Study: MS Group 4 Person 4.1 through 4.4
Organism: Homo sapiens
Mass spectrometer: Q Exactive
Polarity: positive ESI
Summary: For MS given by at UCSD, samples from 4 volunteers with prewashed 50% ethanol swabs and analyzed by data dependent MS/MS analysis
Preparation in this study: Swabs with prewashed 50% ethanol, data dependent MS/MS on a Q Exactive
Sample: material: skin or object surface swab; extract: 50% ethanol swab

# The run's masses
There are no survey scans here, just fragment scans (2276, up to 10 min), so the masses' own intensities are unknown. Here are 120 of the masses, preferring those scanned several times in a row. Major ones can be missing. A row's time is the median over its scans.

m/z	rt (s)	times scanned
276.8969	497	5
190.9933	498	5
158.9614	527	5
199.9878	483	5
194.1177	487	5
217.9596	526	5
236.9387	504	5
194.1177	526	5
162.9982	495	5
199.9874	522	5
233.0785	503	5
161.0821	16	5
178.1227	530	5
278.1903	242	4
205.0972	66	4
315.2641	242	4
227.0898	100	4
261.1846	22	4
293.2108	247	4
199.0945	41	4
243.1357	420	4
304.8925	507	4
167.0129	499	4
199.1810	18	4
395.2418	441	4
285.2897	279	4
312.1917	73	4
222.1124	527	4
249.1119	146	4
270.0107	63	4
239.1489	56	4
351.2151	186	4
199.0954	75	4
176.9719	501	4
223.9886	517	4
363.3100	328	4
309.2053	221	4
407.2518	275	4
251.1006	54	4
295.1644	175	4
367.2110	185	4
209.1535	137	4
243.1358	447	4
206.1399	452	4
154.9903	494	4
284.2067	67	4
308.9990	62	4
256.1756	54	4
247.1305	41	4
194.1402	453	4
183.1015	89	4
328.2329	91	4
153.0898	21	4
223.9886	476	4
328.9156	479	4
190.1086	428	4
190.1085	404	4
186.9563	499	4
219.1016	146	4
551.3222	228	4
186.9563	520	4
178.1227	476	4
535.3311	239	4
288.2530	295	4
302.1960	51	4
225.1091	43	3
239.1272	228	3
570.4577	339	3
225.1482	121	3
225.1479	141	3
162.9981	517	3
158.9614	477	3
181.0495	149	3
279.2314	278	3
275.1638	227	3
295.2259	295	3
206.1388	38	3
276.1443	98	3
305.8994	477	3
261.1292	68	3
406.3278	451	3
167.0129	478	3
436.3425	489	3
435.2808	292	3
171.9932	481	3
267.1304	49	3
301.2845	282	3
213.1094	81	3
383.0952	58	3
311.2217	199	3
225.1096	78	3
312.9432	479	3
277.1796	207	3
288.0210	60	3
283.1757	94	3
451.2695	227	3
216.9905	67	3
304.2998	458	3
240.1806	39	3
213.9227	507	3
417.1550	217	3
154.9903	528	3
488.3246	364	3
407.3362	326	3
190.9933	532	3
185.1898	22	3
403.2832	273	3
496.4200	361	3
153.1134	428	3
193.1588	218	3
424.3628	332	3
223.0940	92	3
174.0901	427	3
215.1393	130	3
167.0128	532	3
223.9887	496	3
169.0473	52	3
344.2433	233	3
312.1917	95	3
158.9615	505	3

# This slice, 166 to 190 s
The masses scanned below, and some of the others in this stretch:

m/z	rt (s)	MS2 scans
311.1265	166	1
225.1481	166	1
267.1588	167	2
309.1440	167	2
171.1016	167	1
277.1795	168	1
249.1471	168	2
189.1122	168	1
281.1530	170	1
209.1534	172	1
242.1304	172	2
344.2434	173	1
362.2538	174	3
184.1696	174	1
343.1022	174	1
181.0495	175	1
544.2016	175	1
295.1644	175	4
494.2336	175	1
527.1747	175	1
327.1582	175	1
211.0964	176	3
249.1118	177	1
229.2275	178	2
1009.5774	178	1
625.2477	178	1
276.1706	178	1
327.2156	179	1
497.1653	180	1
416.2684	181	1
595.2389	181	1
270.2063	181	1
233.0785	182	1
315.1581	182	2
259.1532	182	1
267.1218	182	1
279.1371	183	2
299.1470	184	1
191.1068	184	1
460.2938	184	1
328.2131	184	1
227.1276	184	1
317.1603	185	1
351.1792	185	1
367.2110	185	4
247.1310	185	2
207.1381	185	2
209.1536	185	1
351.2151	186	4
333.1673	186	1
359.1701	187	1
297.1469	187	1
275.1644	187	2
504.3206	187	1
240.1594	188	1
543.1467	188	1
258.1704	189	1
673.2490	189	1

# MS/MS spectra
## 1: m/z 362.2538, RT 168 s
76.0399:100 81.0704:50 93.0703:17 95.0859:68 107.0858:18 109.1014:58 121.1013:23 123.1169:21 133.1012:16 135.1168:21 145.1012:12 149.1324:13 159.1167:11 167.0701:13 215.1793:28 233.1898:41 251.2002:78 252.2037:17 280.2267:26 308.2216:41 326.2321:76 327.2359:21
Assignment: C18H36NO6+; most likely C18H35NO6 as [M+H]+. No structure assigned. Class: Carboxylic acids and derivatives.
Peak formulas, by exact mass:
- 326.2321 C18H32NO4+ (loss of 2 H2O)
- 308.2216 C18H30NO3+ (loss of 3 H2O)
- 280.2267 C17H30NO2+
- 251.2002 C16H27O2+
- 233.1898 C16H25O+
- 215.1793 C16H23+
- 167.0701 C9H11O3+
- 159.1167 C12H15+
- 149.1324 C11H17+
- 145.1012 C11H13+
- 135.1168 C10H15+
- 133.1012 C10H13+
- 123.1169 C9H15+
- 121.1013 C9H13+
- 109.1014 C8H13+
- 107.0858 C8H11+
- 95.0859 C7H11+
- 93.0703 C7H9+
- 81.0704 C6H9+
- 76.0399 C2H6NO2+
Candidates for C18H35NO6 [M+H]+, with the chance of each:
- O=C(O)CNC(=O)CCCCCCCC(O)C(O)CCCCCCO (in silico): 0.16
- not listed: 0.84

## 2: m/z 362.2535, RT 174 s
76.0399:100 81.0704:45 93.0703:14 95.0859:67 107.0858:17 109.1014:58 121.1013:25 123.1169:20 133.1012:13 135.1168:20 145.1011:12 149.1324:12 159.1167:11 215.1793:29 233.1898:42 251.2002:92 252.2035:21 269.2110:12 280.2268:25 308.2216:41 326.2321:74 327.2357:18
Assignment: C18H36NO6+; most likely C18H35NO6 as [M+H]+. No structure assigned. Class: Carboxylic acids and derivatives.
Peak formulas, by exact mass:
- 326.2321 C18H32NO4+ (loss of 2 H2O)
- 308.2216 C18H30NO3+ (loss of 3 H2O)
- 280.2268 C17H30NO2+
- 269.2110 C16H29O3+ (loss of C2H7NO3)
- 251.2002 C16H27O2+
- 233.1898 C16H25O+
- 215.1793 C16H23+
- 159.1167 C12H15+
- 149.1324 C11H17+
- 145.1011 C11H13+
- 135.1168 C10H15+
- 133.1012 C10H13+
- 123.1169 C9H15+
- 121.1013 C9H13+
- 109.1014 C8H13+
- 107.0858 C8H11+
- 95.0859 C7H11+
- 93.0703 C7H9+
- 81.0704 C6H9+
- 76.0399 C2H6NO2+
Candidates for C18H35NO6 [M+H]+, with the chance of each:
- O=C(O)CNC(=O)CCCCCCCC(O)C(O)CCCCCCO (in silico): 0.16
- not listed: 0.84

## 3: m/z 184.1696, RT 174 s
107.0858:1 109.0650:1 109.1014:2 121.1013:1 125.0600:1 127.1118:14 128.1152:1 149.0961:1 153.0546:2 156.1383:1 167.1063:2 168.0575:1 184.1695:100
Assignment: The ion is C11H22NO+. Possibly formed in the source.
Peak formulas, by exact mass:
- 184.1695 C11H22NO+ (precursor)
- 127.1118 C8H15O+ (loss of C3H7N)
- 121.1013 C9H13+
- 109.1014 C8H13+ (loss of C3H9NO)
- 107.0858 C8H11+

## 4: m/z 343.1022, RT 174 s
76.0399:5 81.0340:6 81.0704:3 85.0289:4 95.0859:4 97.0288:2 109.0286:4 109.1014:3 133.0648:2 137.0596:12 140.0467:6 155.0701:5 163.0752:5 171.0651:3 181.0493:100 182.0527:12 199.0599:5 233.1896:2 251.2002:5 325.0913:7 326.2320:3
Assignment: [M+H-H2O]+ of C15H20O10; a weak lead is COc1cc(C(=O)OCC2OC(O)C(O)C(O)C2O)cc(OC)c1O or something close to it.
Peak formulas, by exact mass:
- 325.0913 C15H17O8+ (loss of H2O)
- 199.0599 C9H11O5+ (loss of C6H8O4)
- 181.0493 C9H9O4+ (loss of C6H10O5)
- 163.0752 C10H11O2+ (loss of C5H8O7)
- 155.0701 C8H11O3+ (loss of C7H8O6)
- 137.0596 C8H9O2+
- 95.0859 C7H11+
- 81.0340 C5H5O+

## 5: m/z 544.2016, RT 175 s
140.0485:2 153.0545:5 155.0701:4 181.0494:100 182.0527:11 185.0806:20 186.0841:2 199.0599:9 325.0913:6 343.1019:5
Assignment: [M+NH4]+ of C24H30O13; a weak lead is COc1cc(C(=O)OCC2OC(Oc3cc(OC)c(OC)c(OC)c3)C(O)C(O)C2O)cc(OC)c1O or something close to it. Class: Tannins.
Peak formulas, by exact mass:
- 343.1019 C15H19O9+
- 325.0913 C15H17O8+
- 199.0599 C9H11O5+
- 185.0806 C9H13O4+
- 181.0494 C9H9O4+
- 153.0545 C8H9O3+
Candidates for C24H30O13 [M+NH4]+, with the chance of each:
- COc1cc(C(=O)OCC2OC(Oc3cc(OC)c(OC)c(OC)c3)C(O)C(O)C2O)cc(OC)c1O: 0.38
- not listed: 0.62

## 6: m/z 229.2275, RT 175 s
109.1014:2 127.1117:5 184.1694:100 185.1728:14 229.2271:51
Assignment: [M+H]+ of C13H28N2O, probably N-[3-(dimethylamino)propyl]octanamide, CCCCCCCC(=O)NCCCN(C)C. Class: Fatty Acyls.
Peak formulas, by exact mass:
- 229.2271 C13H29N2O+ (precursor)
- 184.1694 C11H22NO+ (loss of C2H7N)
- 127.1117 C8H15O+ (*C(=O)CCCCCCC)
Candidates for C13H28N2O [M+H]+, with the chance of each:
- N-[3-(dimethylamino)propyl]octanamide, CCCCCCCC(=O)NCCCN(C)C: 0.78
- not listed: 0.22

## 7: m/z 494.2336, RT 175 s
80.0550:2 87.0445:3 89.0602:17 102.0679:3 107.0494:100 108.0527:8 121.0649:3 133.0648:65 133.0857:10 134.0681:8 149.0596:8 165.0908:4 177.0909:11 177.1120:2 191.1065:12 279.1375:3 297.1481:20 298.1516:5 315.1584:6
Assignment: By mass alone: 107.0494 C7H7O+, 89.0602 C4H9O2+. No confident formula. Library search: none.

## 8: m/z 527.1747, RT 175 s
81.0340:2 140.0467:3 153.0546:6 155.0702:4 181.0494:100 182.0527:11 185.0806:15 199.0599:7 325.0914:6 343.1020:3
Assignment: Appears at about the same time as scan 5, and the two masses fit one molecule, C24H30O13, as [M+NH4]+ there and [M+H]+ here. [M+H]+ of C24H30O13; a weak lead is COc1cc(C(=O)OCC2OC(Oc3cc(OC)c(OC)c(OC)c3)C(O)C(O)C2O)cc(OC)c1O or something close to it. Class: Tannins.
Peak formulas, by exact mass:
- 325.0914 C15H17O8+
- 199.0599 C9H11O5+
- 185.0806 C9H13O4+
- 181.0494 C9H9O4+
- 153.0546 C8H9O3+
Candidates for C24H30O13 [M+H]+, with the chance of each:
- COc1cc(C(=O)OCC2OC(Oc3cc(OC)c(OC)c(OC)c3)C(O)C(O)C2O)cc(OC)c1O: 0.12
- COc1cc(OC)c(OC2OC(COC(=O)c3cc(OC)c(O)c(OC)c3)C(O)C(O)C2O)c(OC)c1 (in silico): 0.04
- not listed: 0.84

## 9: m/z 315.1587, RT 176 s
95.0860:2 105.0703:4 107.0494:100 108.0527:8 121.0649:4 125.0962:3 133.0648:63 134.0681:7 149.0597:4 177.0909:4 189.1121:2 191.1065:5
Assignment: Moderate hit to Platyphyllonol, O=C(CCc1ccc(O)cc1)CC(O)CCc1ccc(O)cc1; C19H22O4 as [M+H]+. The formula is firmer than the structure. (Phenylpropanoids and polyketides / Diarylheptanoids).
Peak formulas, by exact mass:
- 133.0648 C9H9O+ (loss of C10H14O3)
- 121.0649 C8H9O+ (loss of C11H14O3)
- 107.0494 C7H7O+
- 105.0703 C8H9+

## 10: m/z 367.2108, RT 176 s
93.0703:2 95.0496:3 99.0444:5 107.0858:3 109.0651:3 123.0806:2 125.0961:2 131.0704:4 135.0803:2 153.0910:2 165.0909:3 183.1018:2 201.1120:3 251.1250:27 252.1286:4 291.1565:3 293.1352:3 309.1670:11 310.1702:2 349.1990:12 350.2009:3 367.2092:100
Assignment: Reads as magnesium adduct ion (MgC16H36O5Cl+).

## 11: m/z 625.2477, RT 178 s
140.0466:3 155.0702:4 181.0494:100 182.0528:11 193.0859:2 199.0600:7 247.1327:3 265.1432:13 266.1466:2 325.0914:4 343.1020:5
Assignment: [M+H]+ of C30H40O14; a weak lead is COc1cc(C(=O)OCC2OC(OC3CC4(C)COC(C)(C3)C4(O)C=CC(C)=CC(=O)O)C(O)C(O)C2O)cc(OC)c1O or something close to it. Class: Tannins.
Peak formulas, by exact mass:
- 343.1020 C15H19O9+
- 265.1432 C15H21O4+
- 199.0600 C9H11O5+
- 181.0494 C9H9O4+
- 155.0702 C8H11O3+

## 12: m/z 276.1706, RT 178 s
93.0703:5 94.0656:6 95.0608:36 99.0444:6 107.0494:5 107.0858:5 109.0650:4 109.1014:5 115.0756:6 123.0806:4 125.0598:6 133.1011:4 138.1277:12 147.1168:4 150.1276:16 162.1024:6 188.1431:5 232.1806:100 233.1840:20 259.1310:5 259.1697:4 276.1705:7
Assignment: The ion is C15H22N3O2+. This scan alone may not settle the call.
Peak formulas, by exact mass:
- 276.1705 C15H22N3O2+ (precursor)
- 232.1806 C14H22N3+ (loss of CO2)
- 188.1431 C13H18N+ (loss of C2H4N2O2)
- 162.1024 C9H12N3+ (loss of C6H10O2)
- 150.1276 C10H16N+ (loss of C5H6N2O2)
- 138.1277 C9H16N+ (loss of C6H6N2O2)
- 125.0598 C7H9O2+ (loss of C8H13N3)
- 115.0756 C6H11O2+ (loss of C9H11N3)
- 109.1014 C8H13+ (loss of C7H9N3O2)
- 107.0858 C8H11+ (loss of C7H11N3O2)
- 107.0494 C7H7O+ (loss of C8H15N3O)
- 99.0444 C5H7O2+ (loss of C10H15N3)
- 95.0608 C5H7N2+ (loss of C10H15NO2)
- 94.0656 C6H8N+ (loss of C9H14N2O2)
- 93.0703 C7H9+ (loss of C8H13N3O2)
Candidates for C15H21N3O2 [M+H]+, with the chance of each:
- CCCCCc1cccn1C(Cc1cnc[nH]1)C(=O)O (in silico): 0.10
- not listed: 0.90

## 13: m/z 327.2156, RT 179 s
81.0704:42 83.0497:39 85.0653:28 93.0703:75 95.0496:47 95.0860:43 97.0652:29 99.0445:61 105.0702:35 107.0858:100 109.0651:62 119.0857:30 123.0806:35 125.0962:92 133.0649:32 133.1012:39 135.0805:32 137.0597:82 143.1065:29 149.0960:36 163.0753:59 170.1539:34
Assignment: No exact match. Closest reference: FA 18:3;O2 ([M+H-H2O]+ 293.2111), shifted by +34.0055 (+H2O2). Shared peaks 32, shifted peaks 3. Ion formula C18H31O5+. Treat the relationship as a lead only.
Peak formulas, by exact mass:
- 149.0960 C10H13O+ (loss of C8H18O4)
- 143.1065 C8H15O2+ (loss of C10H16O3)
- 135.0805 C9H11O+ (loss of C9H20O4)
- 133.1012 C10H13+ (loss of C8H18O5)
- 125.0962 C8H13O+
- 123.0806 C8H11O+
- 119.0857 C9H11+
- 109.0651 C7H9O+
- 107.0858 C8H11+
- 105.0702 C8H9+
- 97.0652 C6H9O+
- 95.0860 C7H11+
- 95.0496 C6H7O+
- 93.0703 C7H9+
- 85.0653 C5H9O+
- 83.0497 C5H7O+
- 81.0704 C6H9+

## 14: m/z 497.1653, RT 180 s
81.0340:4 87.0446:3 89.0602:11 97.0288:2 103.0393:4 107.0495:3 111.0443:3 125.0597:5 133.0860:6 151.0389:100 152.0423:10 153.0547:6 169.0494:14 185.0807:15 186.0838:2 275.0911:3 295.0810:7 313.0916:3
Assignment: The ion is C23H29O12+. Class: Tannins.
Peak formulas, by exact mass:
- 295.0810 C14H15O7+
- 185.0807 C9H13O4+
- 169.0494 C8H9O4+
- 153.0547 C8H9O3+
- 151.0389 C8H7O3+
- 133.0860 C6H13O3+
- 125.0597 C7H9O2+
- 89.0602 C4H9O2+

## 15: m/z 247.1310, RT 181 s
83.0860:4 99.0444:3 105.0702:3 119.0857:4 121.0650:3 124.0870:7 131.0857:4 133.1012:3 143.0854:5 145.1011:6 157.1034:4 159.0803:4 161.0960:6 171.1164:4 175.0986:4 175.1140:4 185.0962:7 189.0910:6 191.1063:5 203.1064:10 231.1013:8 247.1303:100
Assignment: Tentative composition C13H20NaO3+. Another ion of the same compound would help confirm this.
Peak formulas, by exact mass:
- 247.1303 C13H20NaO3+ (precursor)
- 191.1063 C12H15O2+
- 171.1164 C13H15+
- 161.0960 C11H13O+
- 159.0803 C11H11O+
- 145.1011 C11H13+
- 143.0854 C11H11+
- 133.1012 C10H13+ (loss of C3H7NaO3)
- 131.0857 C10H11+
- 121.0650 C8H9O+ (loss of C5H11NaO2)
- 119.0857 C9H11+ (loss of C4H9NaO3)
- 105.0702 C8H9+ (loss of C5H11NaO3)
- 99.0444 C5H7O2+ (loss of C8H13NaO)
- 83.0860 C6H11+ (loss of C7H9NaO3)

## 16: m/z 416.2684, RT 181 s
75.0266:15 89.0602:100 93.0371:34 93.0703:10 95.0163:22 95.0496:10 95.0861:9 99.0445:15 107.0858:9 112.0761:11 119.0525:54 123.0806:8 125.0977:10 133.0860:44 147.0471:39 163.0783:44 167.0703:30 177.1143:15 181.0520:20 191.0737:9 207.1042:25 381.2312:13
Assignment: Mass differences fit H2O + NH3 to 381.2312. By mass alone: 133.0860 C6H13O3+, 123.0806 C8H11O+, 112.0761 C6H10NO+, 107.0858 C8H11+, 99.0445 C5H7O2+, 95.0861 C7H11+, 95.0496 C6H7O+, 93.0703 C7H9+, 89.0602 C4H9O2+. No confident formula. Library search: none.

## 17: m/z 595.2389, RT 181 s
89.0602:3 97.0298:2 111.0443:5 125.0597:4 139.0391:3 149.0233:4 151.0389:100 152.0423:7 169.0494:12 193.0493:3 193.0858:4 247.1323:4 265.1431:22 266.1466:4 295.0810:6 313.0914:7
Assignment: Tentative composition C29H39O13+.
Peak formulas, by exact mass:
- 313.0914 C14H17O8+
- 295.0810 C14H15O7+
- 265.1431 C15H21O4+
- 169.0494 C8H9O4+
- 151.0389 C8H7O3+
- 111.0443 C6H7O2+

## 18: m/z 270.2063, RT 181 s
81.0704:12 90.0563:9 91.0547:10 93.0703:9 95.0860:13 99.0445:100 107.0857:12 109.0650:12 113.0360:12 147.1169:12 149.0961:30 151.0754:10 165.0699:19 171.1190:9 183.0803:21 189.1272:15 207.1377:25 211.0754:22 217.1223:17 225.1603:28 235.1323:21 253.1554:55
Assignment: The ion is C15H28NO3+. Some main peaks are unassigned, so the spectrum may be mixed.

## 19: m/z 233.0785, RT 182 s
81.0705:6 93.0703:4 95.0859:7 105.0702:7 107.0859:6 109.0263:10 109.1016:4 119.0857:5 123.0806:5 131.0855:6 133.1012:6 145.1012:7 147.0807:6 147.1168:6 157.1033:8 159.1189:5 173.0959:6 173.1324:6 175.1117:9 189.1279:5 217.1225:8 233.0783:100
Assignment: [M+Na]+ of C11H14O4, probably 2-(2-Hydroxyethoxy)ethyl benzoate, O=C(OCCOCCO)c1ccccc1. Class: Benzene and substituted derivatives. Another ion of the same compound would help confirm this.
Peak formulas, by exact mass:
- 233.0783 C11H14NaO4+ (precursor)
- 147.0807 C10H11O+ (loss of CH3NaO3)
- 131.0855 C10H11+ (loss of CH3NaO4)
- 123.0806 C8H11O+ (loss of C3H3NaO3)
- 119.0857 C9H11+ (loss of C2H3NaO4)
- 109.1016 C8H13+ (loss of C3HNaO4)
- 109.0263 C4H6NaO2+ (loss of C7H8O2)
- 107.0859 C8H11+ (loss of C3H3NaO4)
- 105.0702 C8H9+ (loss of C3H5NaO4)
- 95.0859 C7H11+ (loss of C4H3NaO4)
- 93.0703 C7H9+ (loss of C4H5NaO4)
- 81.0705 C6H9+ (loss of C5H5NaO4)

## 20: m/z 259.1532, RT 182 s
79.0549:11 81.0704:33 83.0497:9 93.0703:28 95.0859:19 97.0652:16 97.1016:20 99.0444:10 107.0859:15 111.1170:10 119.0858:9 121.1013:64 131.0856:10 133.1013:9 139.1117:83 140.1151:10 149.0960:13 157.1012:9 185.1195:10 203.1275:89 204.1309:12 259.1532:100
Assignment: Tentative composition C13H23O5+.
Peak formulas, by exact mass:
- 259.1532 C13H23O5+ (precursor)
- 203.1275 C10H19O4+ (loss of C3H4O)
- 157.1012 C12H13+
- 149.0960 C10H13O+
- 139.1117 C9H15O+ (loss of C4H8O4)
- 133.1013 C10H13+
- 131.0856 C10H11+
- 121.1013 C9H13+ (loss of C4H10O5)
- 119.0858 C9H11+
- 111.1170 C8H15+ (loss of C5H8O5)
- 107.0859 C8H11+ (loss of C5H12O5)
- 99.0444 C5H7O2+ (loss of C8H16O3)
- 97.1016 C7H13+ (loss of C6H10O5)
- 97.0652 C6H9O+ (loss of C7H14O4)
- 95.0859 C7H11+ (loss of C6H12O5)
- 93.0703 C7H9+ (loss of C6H14O5)
- 83.0497 C5H7O+ (loss of C8H16O4)
- 81.0704 C6H9+ (loss of C7H14O5)
- 79.0549 C6H7+ (loss of C7H16O5)
Candidates for C13H22O5 [M+H]+, with the chance of each:
- 10-(oxiran-2-ylmethoxy)-10-oxodecanoic acid, O=C(O)CCCCCCCCC(=O)OCC1CO1: 0.25
- not listed: 0.75

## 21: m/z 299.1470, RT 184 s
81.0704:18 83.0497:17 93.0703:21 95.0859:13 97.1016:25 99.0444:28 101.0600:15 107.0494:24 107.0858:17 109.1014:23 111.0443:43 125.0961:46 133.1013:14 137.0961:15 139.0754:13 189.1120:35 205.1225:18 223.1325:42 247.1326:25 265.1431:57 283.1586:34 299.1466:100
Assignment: By mass alone: 133.1013 C10H13+, 125.0961 C8H13O+, 109.1014 C8H13+, 107.0858 C8H11+, 107.0494 C7H7O+, 101.0600 C5H9O2+, 99.0444 C5H7O2+, 97.1016 C7H13+, 95.0859 C7H11+, 93.0703 C7H9+, 83.0497 C5H7O+, 81.0704 C6H9+. No confident formula. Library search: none.

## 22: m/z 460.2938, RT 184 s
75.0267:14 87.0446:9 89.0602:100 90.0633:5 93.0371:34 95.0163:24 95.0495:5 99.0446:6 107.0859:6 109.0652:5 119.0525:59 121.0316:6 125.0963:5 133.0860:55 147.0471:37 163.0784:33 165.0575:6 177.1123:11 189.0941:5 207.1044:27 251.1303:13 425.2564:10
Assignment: By mass alone: 133.0860 C6H13O3+, 125.0963 C8H13O+, 109.0652 C7H9O+, 107.0859 C8H11+, 99.0446 C5H7O2+, 89.0602 C4H9O2+, 87.0446 C4H7O2+. No confident formula. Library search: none.

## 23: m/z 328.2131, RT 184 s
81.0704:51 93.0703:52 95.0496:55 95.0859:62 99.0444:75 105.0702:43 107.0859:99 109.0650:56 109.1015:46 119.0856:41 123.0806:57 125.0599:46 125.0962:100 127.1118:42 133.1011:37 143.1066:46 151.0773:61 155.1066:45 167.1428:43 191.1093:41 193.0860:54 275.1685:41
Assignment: By mass alone: 133.1011 C10H13+, 127.1118 C8H15O+, 125.0962 C8H13O+, 125.0599 C7H9O2+, 123.0806 C8H11O+, 119.0856 C9H11+, 109.1015 C8H13+, 109.0650 C7H9O+, 107.0859 C8H11+, 105.0702 C8H9+, 99.0444 C5H7O2+, 95.0859 C7H11+, 95.0496 C6H7O+, 93.0703 C7H9+, 81.0704 C6H9+. Tentative formulas, best first: C17H30NO5+, score 0.13. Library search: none.

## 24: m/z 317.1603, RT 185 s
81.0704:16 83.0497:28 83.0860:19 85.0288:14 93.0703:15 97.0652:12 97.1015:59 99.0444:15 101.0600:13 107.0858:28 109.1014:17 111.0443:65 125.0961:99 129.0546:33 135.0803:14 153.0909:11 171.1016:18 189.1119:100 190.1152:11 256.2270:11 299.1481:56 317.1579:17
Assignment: C15H25O7+; most likely C15H24O7 as [M+H]+. No structure assigned.
Peak formulas, by exact mass:
- 317.1579 C15H25O7+ (precursor)
- 299.1481 C15H23O6+ (loss of H2O)
- 189.1119 C9H17O4+ (loss of C6H8O3)
- 171.1016 C9H15O3+ (loss of C6H10O4)
- 153.0909 C9H13O2+ (loss of C6H12O5)
- 135.0803 C9H11O+ (loss of C6H14O6)
- 129.0546 C6H9O3+ (loss of C9H16O4)
- 125.0961 C8H13O+ (loss of C7H12O6)
- 111.0443 C6H7O2+
- 109.1014 C8H13+
- 107.0858 C8H11+
- 101.0600 C5H9O2+
- 99.0444 C5H7O2+
- 97.1015 C7H13+
- 97.0652 C6H9O+
- 93.0703 C7H9+
- 85.0288 C4H5O2+
- 83.0860 C6H11+
- 83.0497 C5H7O+
- 81.0704 C6H9+

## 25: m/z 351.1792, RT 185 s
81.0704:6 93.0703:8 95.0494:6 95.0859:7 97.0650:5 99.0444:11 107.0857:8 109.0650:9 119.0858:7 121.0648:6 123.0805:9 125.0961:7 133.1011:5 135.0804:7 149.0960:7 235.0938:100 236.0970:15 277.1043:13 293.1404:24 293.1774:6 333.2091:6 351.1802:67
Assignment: By mass alone: 133.1011 C10H13+, 125.0961 C8H13O+, 123.0805 C8H11O+, 121.0648 C8H9O+, 119.0858 C9H11+, 109.0650 C7H9O+, 107.0857 C8H11+, 99.0444 C5H7O2+, 97.0650 C6H9O+, 95.0859 C7H11+, 95.0494 C6H7O+, 93.0703 C7H9+, 81.0704 C6H9+. No confident formula. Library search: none.

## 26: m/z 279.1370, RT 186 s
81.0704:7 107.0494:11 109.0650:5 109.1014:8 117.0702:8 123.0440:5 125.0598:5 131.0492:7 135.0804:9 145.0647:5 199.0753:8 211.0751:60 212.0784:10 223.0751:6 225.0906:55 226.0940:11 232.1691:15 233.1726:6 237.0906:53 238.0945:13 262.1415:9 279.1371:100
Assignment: [M+H]+ of C19H18O2; a weak lead is Oc1ccc2cc1Oc1ccc(cc1)CCC=CC=CC2 or something close to it.
Peak formulas, by exact mass:
- 279.1371 C19H19O2+ (precursor)
- 237.0906 C16H13O2+ (loss of C3H6)
- 225.0906 C15H13O2+ (loss of C4H6)
- 223.0751 C15H11O2+ (loss of C4H8)
- 211.0751 C14H11O2+ (loss of C5H8)
- 199.0753 C13H11O2+ (loss of C6H8)
- 145.0647 C10H9O+ (loss of C9H10O)
- 135.0804 C9H11O+ (loss of C10H8O)
- 131.0492 C9H7O+ (loss of C10H12O)
- 125.0598 C7H9O2+ (loss of C12H10)
- 123.0440 C7H7O2+ (loss of C12H12)
- 117.0702 C9H9+ (loss of C10H10O2)
- 109.1014 C8H13+ (loss of C11H6O2)
- 109.0650 C7H9O+ (loss of C12H10O)
- 107.0494 C7H7O+ (loss of C12H12O)
- 81.0704 C6H9+ (loss of C13H10O2)
Candidates for C19H18O2 [M+H]+, with the chance of each:
- Oc1ccc2cc1Oc1ccc(cc1)CCC=CC=CC2: 0.41
- Oc1ccc2cc1-c1cc(ccc1O)CCC=CC=CC2: 0.03
- not listed: 0.56

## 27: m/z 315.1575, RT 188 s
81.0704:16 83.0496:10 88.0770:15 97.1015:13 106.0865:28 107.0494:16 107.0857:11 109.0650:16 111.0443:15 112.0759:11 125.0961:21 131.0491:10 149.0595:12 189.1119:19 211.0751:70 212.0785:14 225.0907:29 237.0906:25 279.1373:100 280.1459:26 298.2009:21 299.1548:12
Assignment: Tentative composition C19H23O4+. This scan alone may not settle the call.
Peak formulas, by exact mass:
- 280.1459 C19H20O2+•
- 279.1373 C19H19O2+ (loss of 2 H2O)
- 237.0906 C16H13O2+
- 225.0907 C15H13O2+ (loss of C4H10O2)
- 211.0751 C14H11O2+ (loss of C5H12O2)
- 189.1119 C9H17O4+ (loss of C10H6)
- 149.0595 C9H9O2+ (loss of C10H14O2)
- 131.0491 C9H7O+ (loss of C10H16O3)
- 125.0961 C8H13O+ (loss of C11H10O3)
- 111.0443 C6H7O2+
- 109.0650 C7H9O+
- 107.0857 C8H11+
- 107.0494 C7H7O+
- 97.1015 C7H13+
- 83.0496 C5H7O+
- 81.0704 C6H9+
Candidates for C19H22O4 [M+H]+, with the chance of each:
- Oc1ccc2cc1Oc1ccc(cc1)CCC(O)CC(O)CC2: 0.16
- Oc1ccc2cc1Oc1ccc(cc1)CCCCC(O)C(O)C2 (in silico): 0.03
- not listed: 0.81

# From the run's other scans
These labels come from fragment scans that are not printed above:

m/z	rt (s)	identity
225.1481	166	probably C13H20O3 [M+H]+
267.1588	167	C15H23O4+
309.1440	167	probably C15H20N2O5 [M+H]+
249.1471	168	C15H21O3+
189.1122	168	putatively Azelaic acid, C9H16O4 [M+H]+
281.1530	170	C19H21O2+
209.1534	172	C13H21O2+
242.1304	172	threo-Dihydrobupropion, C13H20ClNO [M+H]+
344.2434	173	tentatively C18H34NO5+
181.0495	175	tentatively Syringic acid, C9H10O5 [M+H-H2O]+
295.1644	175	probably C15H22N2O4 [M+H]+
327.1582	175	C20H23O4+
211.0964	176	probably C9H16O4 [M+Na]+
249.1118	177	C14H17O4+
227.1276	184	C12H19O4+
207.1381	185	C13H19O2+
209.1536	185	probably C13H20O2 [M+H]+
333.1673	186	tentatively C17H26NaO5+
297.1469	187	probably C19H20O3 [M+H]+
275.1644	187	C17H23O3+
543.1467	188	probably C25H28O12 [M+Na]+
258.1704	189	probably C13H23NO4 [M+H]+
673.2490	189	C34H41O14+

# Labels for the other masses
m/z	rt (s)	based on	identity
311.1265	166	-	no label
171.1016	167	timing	probably [M+H-H2O]+ of the molecule that gives 189.1122 (putatively Azelaic acid)
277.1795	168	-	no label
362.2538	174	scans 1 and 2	probably C18H35NO6 [M+H]+
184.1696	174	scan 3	C11H22NO+
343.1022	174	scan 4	tentatively COc1cc(C(=O)OCC2OC(O)C(O)C(O)C2O)cc(OC)c1O or an isomer, C15H20O10 [M+H-H2O]+
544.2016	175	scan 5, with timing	probably [M+NH4]+ of the molecule that gives 527.1747 (C24H30O13)
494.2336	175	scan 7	no label
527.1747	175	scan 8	tentatively COc1cc(C(=O)OCC2OC(Oc3cc(OC)c(OC)c(OC)c3)C(O)C(O)C2O)cc(OC)c1O or an isomer, C24H30O13 [M+H]+
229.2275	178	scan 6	likely N-[3-(dimethylamino)propyl]octanamide, C13H28N2O [M+H]+, usually a lab contaminant
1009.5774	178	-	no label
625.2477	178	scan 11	tentatively COc1cc(C(=O)OCC2OC(OC3CC4(C)COC(C)(C3)C4(O)C=CC(C)=CC(=O)O)C(O)C(O)C2O)cc(OC)c1O or an isomer, C30H40O14 [M+H]+
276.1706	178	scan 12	probably C15H22N3O2+
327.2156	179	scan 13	C18H31O5+
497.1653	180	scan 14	C23H29O12+
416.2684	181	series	likely a PEG-type polymer or detergent, one of a series with steps of C2H4O
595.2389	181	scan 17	tentatively C29H39O13+
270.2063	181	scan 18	probably C15H28NO3+ (the spectrum may be mixed)
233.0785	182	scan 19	likely 2-(2-Hydroxyethoxy)ethyl benzoate, C11H14O4 [M+Na]+, usually a lab contaminant
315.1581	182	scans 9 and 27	tentatively Platyphyllonol or an isomer, C19H22O4 [M+H]+
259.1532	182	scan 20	tentatively C13H23O5+
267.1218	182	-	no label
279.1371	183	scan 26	tentatively Oc1ccc2cc1Oc1ccc(cc1)CCC=CC=CC2 or an isomer, C19H18O2 [M+H]+
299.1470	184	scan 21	no label
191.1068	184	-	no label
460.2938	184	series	likely a PEG-type polymer or detergent, one of a series with steps of C2H4O
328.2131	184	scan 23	no label
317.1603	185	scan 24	probably C15H24O7 [M+H]+
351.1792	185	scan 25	no label
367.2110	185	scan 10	probably a magnesium adduct ion
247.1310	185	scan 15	tentatively C13H20NaO3+
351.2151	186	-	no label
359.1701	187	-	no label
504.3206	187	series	likely a PEG-type polymer or detergent, one of a series with steps of C2H4O
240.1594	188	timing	probably [M+H-H2O]+ of the molecule that gives 258.1704 (C13H23NO4)

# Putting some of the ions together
- At 168 s, 2 masses probably come from one molecule, putatively Azelaic acid (C9H16O4): 189.1122 [M+H]+ and 171.1016 [M+H-H2O]+.
- At 175 s, 2 masses probably come from one molecule, tentatively COc1cc(C(=O)OCC2OC(Oc3cc(OC)c(OC)c(OC)c3)C(O)C(O)C2O)cc(OC)c1O or an isomer (C24H30O13): 527.1747 [M+H]+ and 544.2016 [M+NH4]+.
- At 189 s, 2 masses probably come from one molecule, C13H23NO4: 258.1704 [M+H]+ and 240.1594 [M+H-H2O]+.